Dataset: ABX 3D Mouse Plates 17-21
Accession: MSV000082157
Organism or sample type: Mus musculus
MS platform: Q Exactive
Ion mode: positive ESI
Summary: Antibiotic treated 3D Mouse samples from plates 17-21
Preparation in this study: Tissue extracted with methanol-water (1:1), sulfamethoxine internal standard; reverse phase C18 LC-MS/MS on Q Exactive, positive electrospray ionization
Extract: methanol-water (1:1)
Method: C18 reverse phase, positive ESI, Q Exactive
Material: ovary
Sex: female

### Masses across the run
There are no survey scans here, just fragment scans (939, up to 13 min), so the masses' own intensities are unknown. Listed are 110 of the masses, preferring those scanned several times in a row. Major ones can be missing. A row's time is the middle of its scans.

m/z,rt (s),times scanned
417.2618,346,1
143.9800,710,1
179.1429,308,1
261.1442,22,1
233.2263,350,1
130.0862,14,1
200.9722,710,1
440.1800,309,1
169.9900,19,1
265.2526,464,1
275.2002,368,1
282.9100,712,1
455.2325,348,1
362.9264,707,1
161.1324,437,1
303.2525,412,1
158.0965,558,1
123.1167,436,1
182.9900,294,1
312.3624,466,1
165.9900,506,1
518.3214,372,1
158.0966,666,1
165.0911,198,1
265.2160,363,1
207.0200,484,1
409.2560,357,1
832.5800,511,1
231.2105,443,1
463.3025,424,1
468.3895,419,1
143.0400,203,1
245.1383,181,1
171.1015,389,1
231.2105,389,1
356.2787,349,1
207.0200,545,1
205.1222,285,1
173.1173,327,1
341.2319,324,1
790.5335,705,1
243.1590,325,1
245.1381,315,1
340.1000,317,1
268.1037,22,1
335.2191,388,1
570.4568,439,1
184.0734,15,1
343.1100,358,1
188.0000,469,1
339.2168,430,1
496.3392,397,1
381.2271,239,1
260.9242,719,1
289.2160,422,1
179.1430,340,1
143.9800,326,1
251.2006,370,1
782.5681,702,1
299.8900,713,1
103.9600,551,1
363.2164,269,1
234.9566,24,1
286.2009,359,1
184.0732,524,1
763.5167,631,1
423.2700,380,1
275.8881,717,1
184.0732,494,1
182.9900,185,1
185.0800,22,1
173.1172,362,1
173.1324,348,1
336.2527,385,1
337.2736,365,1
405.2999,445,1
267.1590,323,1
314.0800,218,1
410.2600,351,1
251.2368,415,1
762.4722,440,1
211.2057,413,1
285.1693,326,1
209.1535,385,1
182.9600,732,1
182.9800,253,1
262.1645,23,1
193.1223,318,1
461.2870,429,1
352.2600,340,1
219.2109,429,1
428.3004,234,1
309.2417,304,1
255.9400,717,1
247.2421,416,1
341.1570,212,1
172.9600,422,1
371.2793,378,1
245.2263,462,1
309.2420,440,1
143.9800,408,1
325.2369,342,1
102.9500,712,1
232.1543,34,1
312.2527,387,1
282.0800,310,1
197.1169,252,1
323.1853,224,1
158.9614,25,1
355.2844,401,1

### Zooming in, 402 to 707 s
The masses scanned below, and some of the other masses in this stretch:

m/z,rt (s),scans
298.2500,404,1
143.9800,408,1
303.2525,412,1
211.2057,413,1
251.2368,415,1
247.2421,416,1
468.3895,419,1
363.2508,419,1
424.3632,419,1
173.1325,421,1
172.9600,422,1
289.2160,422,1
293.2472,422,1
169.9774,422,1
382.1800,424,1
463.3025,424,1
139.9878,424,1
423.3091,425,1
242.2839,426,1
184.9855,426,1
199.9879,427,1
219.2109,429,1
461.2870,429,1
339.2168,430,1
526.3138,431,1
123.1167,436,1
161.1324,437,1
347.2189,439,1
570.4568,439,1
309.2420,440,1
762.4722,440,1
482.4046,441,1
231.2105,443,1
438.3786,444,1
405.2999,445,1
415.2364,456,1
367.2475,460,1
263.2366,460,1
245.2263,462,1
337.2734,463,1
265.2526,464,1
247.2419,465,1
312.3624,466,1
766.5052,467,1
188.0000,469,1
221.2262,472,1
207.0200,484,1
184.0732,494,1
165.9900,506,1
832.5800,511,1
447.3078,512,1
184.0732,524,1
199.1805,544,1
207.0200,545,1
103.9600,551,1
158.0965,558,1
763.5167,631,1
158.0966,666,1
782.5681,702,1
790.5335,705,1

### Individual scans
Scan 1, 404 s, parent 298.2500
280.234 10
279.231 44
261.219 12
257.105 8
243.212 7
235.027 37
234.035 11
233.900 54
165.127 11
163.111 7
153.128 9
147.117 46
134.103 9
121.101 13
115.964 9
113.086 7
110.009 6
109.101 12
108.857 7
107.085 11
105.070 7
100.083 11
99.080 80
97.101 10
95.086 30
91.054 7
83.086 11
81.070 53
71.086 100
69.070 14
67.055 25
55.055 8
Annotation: Small ions: 165.127 C11H17O+, 153.128 C10H17O+, 147.117 C11H15+, 121.101 C9H13+, 109.101 C8H13+, 107.085 C8H11+, 105.070 C8H9+, 99.080 C6H11O+, 97.101 C7H13+, 95.086 C7H11+, 91.054 C7H7+, 83.086 C6H11+, 81.070 C6H9+, 71.086 C5H11+, 69.070 C5H9+, 67.055 C5H7+, 55.055 C4H7+.

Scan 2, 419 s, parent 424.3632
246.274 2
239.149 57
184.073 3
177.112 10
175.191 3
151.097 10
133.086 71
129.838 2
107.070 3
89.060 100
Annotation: Likely Laureth-5, CCCCCCCCCCCCOCCOCCOCCOCCOCCO or a close isomer (C22H46O6, [M+NH4]+). Class: Organooxygen compounds.
Peak assignments:
m/z 151.097 C6H15O4+
m/z 239.149 C10H23O6+
Structure candidates for C22H46O6 [M+NH4]+, most likely first:
Laureth-5, CCCCCCCCCCCCOCCOCCOCCOCCOCCO (48%)
CCCCCCCCCCC(C)OCCOCCOCCOCCOCCO (17%)
CCCCCCCCCC(CC)OCCOCCOCCOCCOCCO (9%)
CCCCCCCC(CCCC)OCCOCCOCCOCCOCCO (4%)
none of these (22%)

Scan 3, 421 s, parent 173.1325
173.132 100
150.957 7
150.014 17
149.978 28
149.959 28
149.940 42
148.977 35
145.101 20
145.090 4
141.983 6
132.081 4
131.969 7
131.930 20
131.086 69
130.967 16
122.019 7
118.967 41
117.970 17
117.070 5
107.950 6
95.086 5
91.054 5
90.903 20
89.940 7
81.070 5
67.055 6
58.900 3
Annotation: Composition C13H17+; not identified further. This scan alone may not settle the call. Some main peaks are unassigned, so the spectrum may be mixed.

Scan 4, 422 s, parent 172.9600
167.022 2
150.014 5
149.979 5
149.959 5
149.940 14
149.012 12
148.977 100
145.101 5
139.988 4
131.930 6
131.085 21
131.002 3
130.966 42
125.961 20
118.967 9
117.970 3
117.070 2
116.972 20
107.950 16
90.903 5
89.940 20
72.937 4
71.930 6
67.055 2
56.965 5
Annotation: Reads as inorganic or metal-containing ion.

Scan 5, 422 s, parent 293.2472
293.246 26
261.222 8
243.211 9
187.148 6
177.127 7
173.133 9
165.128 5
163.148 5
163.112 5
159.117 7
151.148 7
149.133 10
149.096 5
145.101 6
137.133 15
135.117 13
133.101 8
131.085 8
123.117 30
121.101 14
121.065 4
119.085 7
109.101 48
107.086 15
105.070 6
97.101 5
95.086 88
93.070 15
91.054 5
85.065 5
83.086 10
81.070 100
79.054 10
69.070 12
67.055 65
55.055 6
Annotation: A weak lead: FA 18:3 methyl ester, C19H32O2, [M+H]+.
Peak assignments:
m/z 55.055 C4H7+
m/z 67.055 C5H7+
m/z 69.070 C5H9+
m/z 79.054 C6H7+
m/z 81.070 C6H9+
m/z 83.086 C6H11+
m/z 85.065 C5H9O+
m/z 91.054 C7H7+
m/z 93.070 C7H9+
m/z 95.086 C7H11+
m/z 97.101 C7H13+
m/z 105.070 C8H9+
m/z 107.086 C8H11+
m/z 109.101 C8H13+
m/z 119.085 C9H11+
m/z 121.065 C8H9O+
m/z 121.101 C9H13+
m/z 123.117 C9H15+
m/z 131.085 C10H11+
m/z 133.101 C10H13+
m/z 135.117 C10H15+
m/z 137.133 C10H17+
m/z 145.101 C11H13+
m/z 149.096 C10H13O+
m/z 149.133 C11H17+
m/z 151.148 C11H19+
m/z 159.117 C12H15+
m/z 163.112 C11H15O+
m/z 163.148 C12H19+
m/z 165.128 C11H17O+
m/z 177.127 C12H17O+
m/z 243.211 C18H27+
m/z 261.222 C18H29O+
m/z 293.246 C19H33O2+ precursor

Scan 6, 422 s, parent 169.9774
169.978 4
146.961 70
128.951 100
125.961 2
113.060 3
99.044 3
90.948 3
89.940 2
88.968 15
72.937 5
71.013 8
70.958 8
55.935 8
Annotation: Reads as inorganic or metal-containing ion.

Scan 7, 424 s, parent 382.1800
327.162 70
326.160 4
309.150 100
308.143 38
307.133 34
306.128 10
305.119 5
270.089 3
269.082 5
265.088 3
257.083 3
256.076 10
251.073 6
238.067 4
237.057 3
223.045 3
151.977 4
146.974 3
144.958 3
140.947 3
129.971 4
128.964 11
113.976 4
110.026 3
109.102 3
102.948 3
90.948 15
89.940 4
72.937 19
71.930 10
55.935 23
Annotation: Probably not a sample metabolite as such: iron adduct ion, FeC16H37NO3Cl+.

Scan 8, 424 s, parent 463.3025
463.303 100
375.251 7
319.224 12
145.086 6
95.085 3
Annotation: Ion formula probably C25H44NaO6+.
Peak assignments:
m/z 95.085 C7H11+
m/z 145.086 C7H13O3+
m/z 319.224 C18H32NaO3+
m/z 375.251 C21H36NaO4+
m/z 463.303 C25H44NaO6+ precursor

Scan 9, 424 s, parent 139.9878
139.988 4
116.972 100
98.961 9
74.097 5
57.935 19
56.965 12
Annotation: Reads as inorganic or metal-containing ion. This scan alone may not settle the call.

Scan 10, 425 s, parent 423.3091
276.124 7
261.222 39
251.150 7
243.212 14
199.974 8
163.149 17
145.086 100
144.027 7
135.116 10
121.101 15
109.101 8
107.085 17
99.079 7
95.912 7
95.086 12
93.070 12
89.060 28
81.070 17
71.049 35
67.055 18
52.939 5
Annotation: Ion formula probably C25H43O5+.
Peak assignments:
m/z 67.055 C5H7+
m/z 71.049 C4H7O+
m/z 81.070 C6H9+
m/z 93.070 C7H9+
m/z 95.086 C7H11+
m/z 99.079 C6H11O+
m/z 107.085 C8H11+
m/z 109.101 C8H13+
m/z 121.101 C9H13+
m/z 135.116 C10H15+
m/z 145.086 C7H13O3+
m/z 163.149 C12H19+
m/z 261.222 C18H29O+

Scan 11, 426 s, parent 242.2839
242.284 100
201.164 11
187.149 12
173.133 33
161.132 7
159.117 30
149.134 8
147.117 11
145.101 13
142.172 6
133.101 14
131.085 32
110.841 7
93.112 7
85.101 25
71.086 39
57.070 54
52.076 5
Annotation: Composition C16H36N+; not identified further. This scan alone may not settle the call.

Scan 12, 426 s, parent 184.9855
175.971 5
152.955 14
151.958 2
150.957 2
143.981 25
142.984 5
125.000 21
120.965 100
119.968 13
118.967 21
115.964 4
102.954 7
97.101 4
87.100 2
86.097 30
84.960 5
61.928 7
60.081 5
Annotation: Reads as inorganic or metal-containing ion.

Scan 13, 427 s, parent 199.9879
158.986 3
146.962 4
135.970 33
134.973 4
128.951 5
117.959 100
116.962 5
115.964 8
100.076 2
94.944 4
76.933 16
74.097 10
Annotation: Reads as inorganic or metal-containing ion.

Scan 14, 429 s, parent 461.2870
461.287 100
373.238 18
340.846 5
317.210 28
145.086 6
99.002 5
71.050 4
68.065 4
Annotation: Ion formula probably C25H42NaO6+.
Peak assignments:
m/z 71.050 C4H7O+
m/z 145.086 C7H13O3+
m/z 317.210 C20H29O3+
m/z 373.238 C23H33O4+
m/z 461.287 C25H42NaO6+ precursor

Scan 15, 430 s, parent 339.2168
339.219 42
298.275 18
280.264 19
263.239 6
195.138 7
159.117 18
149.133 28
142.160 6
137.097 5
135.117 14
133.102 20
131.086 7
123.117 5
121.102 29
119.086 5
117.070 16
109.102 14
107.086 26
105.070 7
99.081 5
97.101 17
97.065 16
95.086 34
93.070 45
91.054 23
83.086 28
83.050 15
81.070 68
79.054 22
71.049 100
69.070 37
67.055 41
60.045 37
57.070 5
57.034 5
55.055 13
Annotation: Ion formula probably C19H31O5+.
Peak assignments:
m/z 55.055 C4H7+
m/z 57.034 C3H5O+
m/z 57.070 C4H9+
m/z 67.055 C5H7+
m/z 69.070 C5H9+
m/z 71.049 C4H7O+
m/z 79.054 C6H7+
m/z 81.070 C6H9+
m/z 83.050 C5H7O+
m/z 83.086 C6H11+
m/z 91.054 C7H7+
m/z 93.070 C7H9+
m/z 95.086 C7H11+
m/z 97.065 C6H9O+
m/z 97.101 C7H13+
m/z 99.081 C6H11O+
m/z 105.070 C8H9+
m/z 107.086 C8H11+
m/z 109.102 C8H13+
m/z 117.070 C9H9+
m/z 119.086 C9H11+
m/z 121.102 C9H13+
m/z 123.117 C9H15+
m/z 131.086 C10H11+
m/z 133.102 C10H13+
m/z 135.117 C10H15+
m/z 137.097 C9H13O+
m/z 149.133 C11H17+
m/z 159.117 C12H15+
m/z 195.138 C12H19O2+
m/z 339.219 C19H31O5+ precursor

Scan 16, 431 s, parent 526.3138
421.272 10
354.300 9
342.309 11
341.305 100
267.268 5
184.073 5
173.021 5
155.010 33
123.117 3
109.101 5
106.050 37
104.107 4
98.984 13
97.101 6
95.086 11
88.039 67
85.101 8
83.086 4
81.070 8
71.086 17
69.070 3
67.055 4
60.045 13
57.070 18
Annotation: A weak lead: LPS 18:0, C24H48NO9P, [M+H]+.
Peak assignments:
m/z 57.070 C4H9+
m/z 60.045 C2H6NO+
m/z 71.086 C5H11+
m/z 81.070 C6H9+
m/z 85.101 C6H13+
m/z 88.039 C3H6NO2+
m/z 95.086 C7H11+
m/z 97.101 C7H13+
m/z 98.984 H4O4P+
m/z 104.107 C5H14NO+
m/z 106.050 C3H8NO3+
m/z 109.101 C8H13+
m/z 155.010 C3H8O5P+
m/z 173.021 C3H10O6P+
m/z 184.073 C5H15NO4P+
m/z 267.268 C18H35O+
m/z 341.305 C21H41O3+
m/z 354.300 C21H40NO3+
m/z 421.272 C21H42O6P+

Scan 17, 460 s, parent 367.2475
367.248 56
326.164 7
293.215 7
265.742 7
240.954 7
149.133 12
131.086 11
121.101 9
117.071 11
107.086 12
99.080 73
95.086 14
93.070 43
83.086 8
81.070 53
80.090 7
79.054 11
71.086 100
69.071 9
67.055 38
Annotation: Ion formula probably C21H35O5+.
Peak assignments:
m/z 67.055 C5H7+
m/z 69.071 C5H9+
m/z 71.086 C5H11+
m/z 79.054 C6H7+
m/z 81.070 C6H9+
m/z 83.086 C6H11+
m/z 93.070 C7H9+
m/z 95.086 C7H11+
m/z 99.080 C6H11O+
m/z 107.086 C8H11+
m/z 117.071 C9H9+
m/z 121.101 C9H13+
m/z 131.086 C10H11+
m/z 149.133 C11H17+
m/z 367.248 C21H35O5+ precursor

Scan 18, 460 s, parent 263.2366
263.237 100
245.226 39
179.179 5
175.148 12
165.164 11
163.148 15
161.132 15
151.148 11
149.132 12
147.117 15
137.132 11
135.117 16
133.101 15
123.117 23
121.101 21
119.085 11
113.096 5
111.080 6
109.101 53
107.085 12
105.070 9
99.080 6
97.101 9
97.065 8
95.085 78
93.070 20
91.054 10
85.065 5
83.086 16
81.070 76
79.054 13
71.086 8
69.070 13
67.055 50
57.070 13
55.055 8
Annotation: Composition C18H31O+; not identified further. Class: Fatty Acyls.
Peak assignments:
m/z 55.055 C4H7+
m/z 57.070 C4H9+
m/z 67.055 C5H7+
m/z 69.070 C5H9+
m/z 71.086 C5H11+
m/z 79.054 C6H7+
m/z 81.070 C6H9+
m/z 83.086 C6H11+
m/z 85.065 C5H9O+
m/z 91.054 C7H7+
m/z 93.070 C7H9+
m/z 95.085 C7H11+
m/z 97.065 C6H9O+
m/z 97.101 C7H13+
m/z 99.080 C6H11O+
m/z 105.070 C8H9+
m/z 107.085 C8H11+
m/z 109.101 C8H13+
m/z 111.080 C7H11O+
m/z 113.096 C7H13O+
m/z 119.085 C9H11+
m/z 121.101 C9H13+
m/z 123.117 C9H15+
m/z 133.101 C10H13+
m/z 135.117 C10H15+
m/z 137.132 C10H17+
m/z 147.117 C11H15+
m/z 149.132 C11H17+
m/z 151.148 C11H19+
m/z 161.132 C12H17+
m/z 163.148 C12H19+
m/z 165.164 C12H21+
m/z 175.148 C13H19+
m/z 179.179 C13H23+
m/z 245.226 C18H29+
m/z 263.237 C18H31O+ precursor

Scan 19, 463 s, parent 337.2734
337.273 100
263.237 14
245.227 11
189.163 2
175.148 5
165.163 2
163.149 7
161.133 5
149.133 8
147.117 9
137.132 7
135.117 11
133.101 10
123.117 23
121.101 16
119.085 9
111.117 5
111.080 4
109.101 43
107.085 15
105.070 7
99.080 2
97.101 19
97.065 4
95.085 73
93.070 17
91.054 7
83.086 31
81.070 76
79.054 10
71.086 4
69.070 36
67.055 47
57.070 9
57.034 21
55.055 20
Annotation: Composition C21H37O3+; not identified further.
Peak assignments:
m/z 55.055 C4H7+
m/z 57.034 C3H5O+
m/z 57.070 C4H9+
m/z 67.055 C5H7+
m/z 69.070 C5H9+
m/z 71.086 C5H11+
m/z 79.054 C6H7+
m/z 81.070 C6H9+
m/z 83.086 C6H11+
m/z 91.054 C7H7+
m/z 93.070 C7H9+
m/z 95.085 C7H11+
m/z 97.065 C6H9O+
m/z 97.101 C7H13+
m/z 105.070 C8H9+
m/z 107.085 C8H11+
m/z 109.101 C8H13+
m/z 111.080 C7H11O+
m/z 111.117 C8H15+
m/z 119.085 C9H11+
m/z 121.101 C9H13+
m/z 123.117 C9H15+
m/z 133.101 C10H13+
m/z 135.117 C10H15+
m/z 137.132 C10H17+
m/z 147.117 C11H15+
m/z 149.133 C11H17+
m/z 161.133 C12H17+
m/z 163.149 C12H19+
m/z 175.148 C13H19+
m/z 245.227 C18H29+
m/z 263.237 C18H31O+
m/z 337.273 C21H37O3+ precursor

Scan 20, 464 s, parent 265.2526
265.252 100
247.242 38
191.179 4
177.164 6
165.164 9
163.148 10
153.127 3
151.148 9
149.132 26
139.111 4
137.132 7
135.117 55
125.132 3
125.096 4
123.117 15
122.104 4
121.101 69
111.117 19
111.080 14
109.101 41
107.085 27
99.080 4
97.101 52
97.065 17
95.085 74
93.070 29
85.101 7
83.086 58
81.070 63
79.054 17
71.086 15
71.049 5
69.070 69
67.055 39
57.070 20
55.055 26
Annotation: Composition C18H33O+; not identified further. Class: Fatty Acyls.
Peak assignments:
m/z 55.055 C4H7+
m/z 57.070 C4H9+
m/z 67.055 C5H7+
m/z 69.070 C5H9+
m/z 71.049 C4H7O+
m/z 71.086 C5H11+
m/z 79.054 C6H7+
m/z 81.070 C6H9+
m/z 83.086 C6H11+
m/z 85.101 C6H13+
m/z 93.070 C7H9+
m/z 95.085 C7H11+
m/z 97.065 C6H9O+
m/z 97.101 C7H13+
m/z 99.080 C6H11O+
m/z 107.085 C8H11+
m/z 109.101 C8H13+
m/z 111.080 C7H11O+
m/z 111.117 C8H15+
m/z 121.101 C9H13+
m/z 123.117 C9H15+
m/z 125.096 C8H13O+
m/z 125.132 C9H17+
m/z 135.117 C10H15+
m/z 137.132 C10H17+
m/z 139.111 C9H15O+
m/z 149.132 C11H17+
m/z 151.148 C11H19+
m/z 153.127 C10H17O+
m/z 163.148 C12H19+
m/z 165.164 C12H21+
m/z 177.164 C13H21+
m/z 191.179 C14H23+
m/z 247.242 C18H31+
m/z 265.252 C18H33O+ precursor

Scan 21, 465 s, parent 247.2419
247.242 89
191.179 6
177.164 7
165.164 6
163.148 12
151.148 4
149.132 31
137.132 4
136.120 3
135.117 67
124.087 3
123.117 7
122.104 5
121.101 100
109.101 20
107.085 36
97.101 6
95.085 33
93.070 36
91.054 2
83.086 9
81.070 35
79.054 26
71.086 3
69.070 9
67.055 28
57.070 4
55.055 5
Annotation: Composition C18H31+; not identified further.
Peak assignments:
m/z 55.055 C4H7+
m/z 57.070 C4H9+
m/z 67.055 C5H7+
m/z 69.070 C5H9+
m/z 79.054 C6H7+
m/z 81.070 C6H9+
m/z 83.086 C6H11+
m/z 93.070 C7H9+
m/z 95.085 C7H11+
m/z 97.101 C7H13+
m/z 107.085 C8H11+
m/z 109.101 C8H13+
m/z 121.101 C9H13+
m/z 123.117 C9H15+
m/z 135.117 C10H15+
m/z 149.132 C11H17+
m/z 151.148 C11H19+
m/z 163.148 C12H19+
m/z 165.164 C12H21+
m/z 177.164 C13H21+
m/z 191.179 C14H23+
m/z 247.242 C18H31+ precursor

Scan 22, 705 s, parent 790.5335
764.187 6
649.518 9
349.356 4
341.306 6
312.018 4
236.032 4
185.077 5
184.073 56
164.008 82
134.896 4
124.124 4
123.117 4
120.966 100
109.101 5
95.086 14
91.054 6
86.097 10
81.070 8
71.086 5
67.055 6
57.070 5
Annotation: Ion formula probably C43H78NNaO8P+. Class: Glycerophospholipids.
Peak assignments:
m/z 57.070 C4H9+
m/z 67.055 C5H7+
m/z 71.086 C5H11+
m/z 81.070 C6H9+
m/z 86.097 C5H12N+
m/z 91.054 C7H7+
m/z 95.086 C7H11+
m/z 109.101 C8H13+
m/z 164.008 C2H8NNaO4P+
m/z 341.306 C21H41O3+

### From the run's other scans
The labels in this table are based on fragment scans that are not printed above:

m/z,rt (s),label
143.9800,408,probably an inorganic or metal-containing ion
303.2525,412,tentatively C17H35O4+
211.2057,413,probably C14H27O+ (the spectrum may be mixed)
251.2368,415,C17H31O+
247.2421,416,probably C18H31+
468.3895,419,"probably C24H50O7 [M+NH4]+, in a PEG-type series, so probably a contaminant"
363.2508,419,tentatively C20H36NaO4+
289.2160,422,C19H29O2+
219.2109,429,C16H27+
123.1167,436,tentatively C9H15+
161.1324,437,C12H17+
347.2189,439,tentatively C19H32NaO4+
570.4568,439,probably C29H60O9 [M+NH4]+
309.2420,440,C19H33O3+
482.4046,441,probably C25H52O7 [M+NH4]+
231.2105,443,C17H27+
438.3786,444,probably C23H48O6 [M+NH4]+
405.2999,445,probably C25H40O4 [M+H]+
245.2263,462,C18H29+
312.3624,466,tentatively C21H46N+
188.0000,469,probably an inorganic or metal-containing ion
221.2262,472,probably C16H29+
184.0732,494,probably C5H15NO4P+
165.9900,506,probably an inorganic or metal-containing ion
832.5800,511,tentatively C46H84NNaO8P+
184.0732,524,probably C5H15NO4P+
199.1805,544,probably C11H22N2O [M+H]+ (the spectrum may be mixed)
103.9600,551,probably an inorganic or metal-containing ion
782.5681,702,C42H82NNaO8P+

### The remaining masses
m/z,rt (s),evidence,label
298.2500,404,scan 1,unassigned
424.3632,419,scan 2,"likely Laureth-5 or an isomer, C22H46O6 [M+NH4]+, usually a lab contaminant"
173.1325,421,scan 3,probably C13H17+ (the spectrum may be mixed)
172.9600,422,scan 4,probably an inorganic or metal-containing ion
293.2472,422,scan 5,"tentatively FA 18:3 methyl ester, C19H32O2 [M+H]+"
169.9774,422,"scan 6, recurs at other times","probably an inorganic or metal-containing ion (perhaps background, or a peak's tail)"
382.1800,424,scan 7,probably an iron adduct ion
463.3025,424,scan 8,tentatively C25H44NaO6+
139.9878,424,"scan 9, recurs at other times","probably an inorganic or metal-containing ion (perhaps background, or a peak's tail)"
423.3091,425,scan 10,tentatively C25H43O5+
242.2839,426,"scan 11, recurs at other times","probably C16H36N+ (perhaps background, or a peak's tail)"
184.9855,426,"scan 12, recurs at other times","probably an inorganic or metal-containing ion (perhaps background, or a peak's tail)"
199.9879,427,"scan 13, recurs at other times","probably an inorganic or metal-containing ion (perhaps background, or a peak's tail)"
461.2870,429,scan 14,tentatively C25H42NaO6+
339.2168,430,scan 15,tentatively C19H31O5+
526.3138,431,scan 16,"tentatively LPS 18:0, C24H48NO9P [M+H]+"
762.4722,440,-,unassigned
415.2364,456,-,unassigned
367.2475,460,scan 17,tentatively C21H35O5+
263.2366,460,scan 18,C18H31O+
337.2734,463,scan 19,C21H37O3+
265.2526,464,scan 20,C18H33O+
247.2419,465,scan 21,C18H31+
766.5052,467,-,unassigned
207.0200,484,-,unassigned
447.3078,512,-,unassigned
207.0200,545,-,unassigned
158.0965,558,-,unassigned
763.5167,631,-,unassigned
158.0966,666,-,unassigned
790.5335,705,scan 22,tentatively C43H78NNaO8P+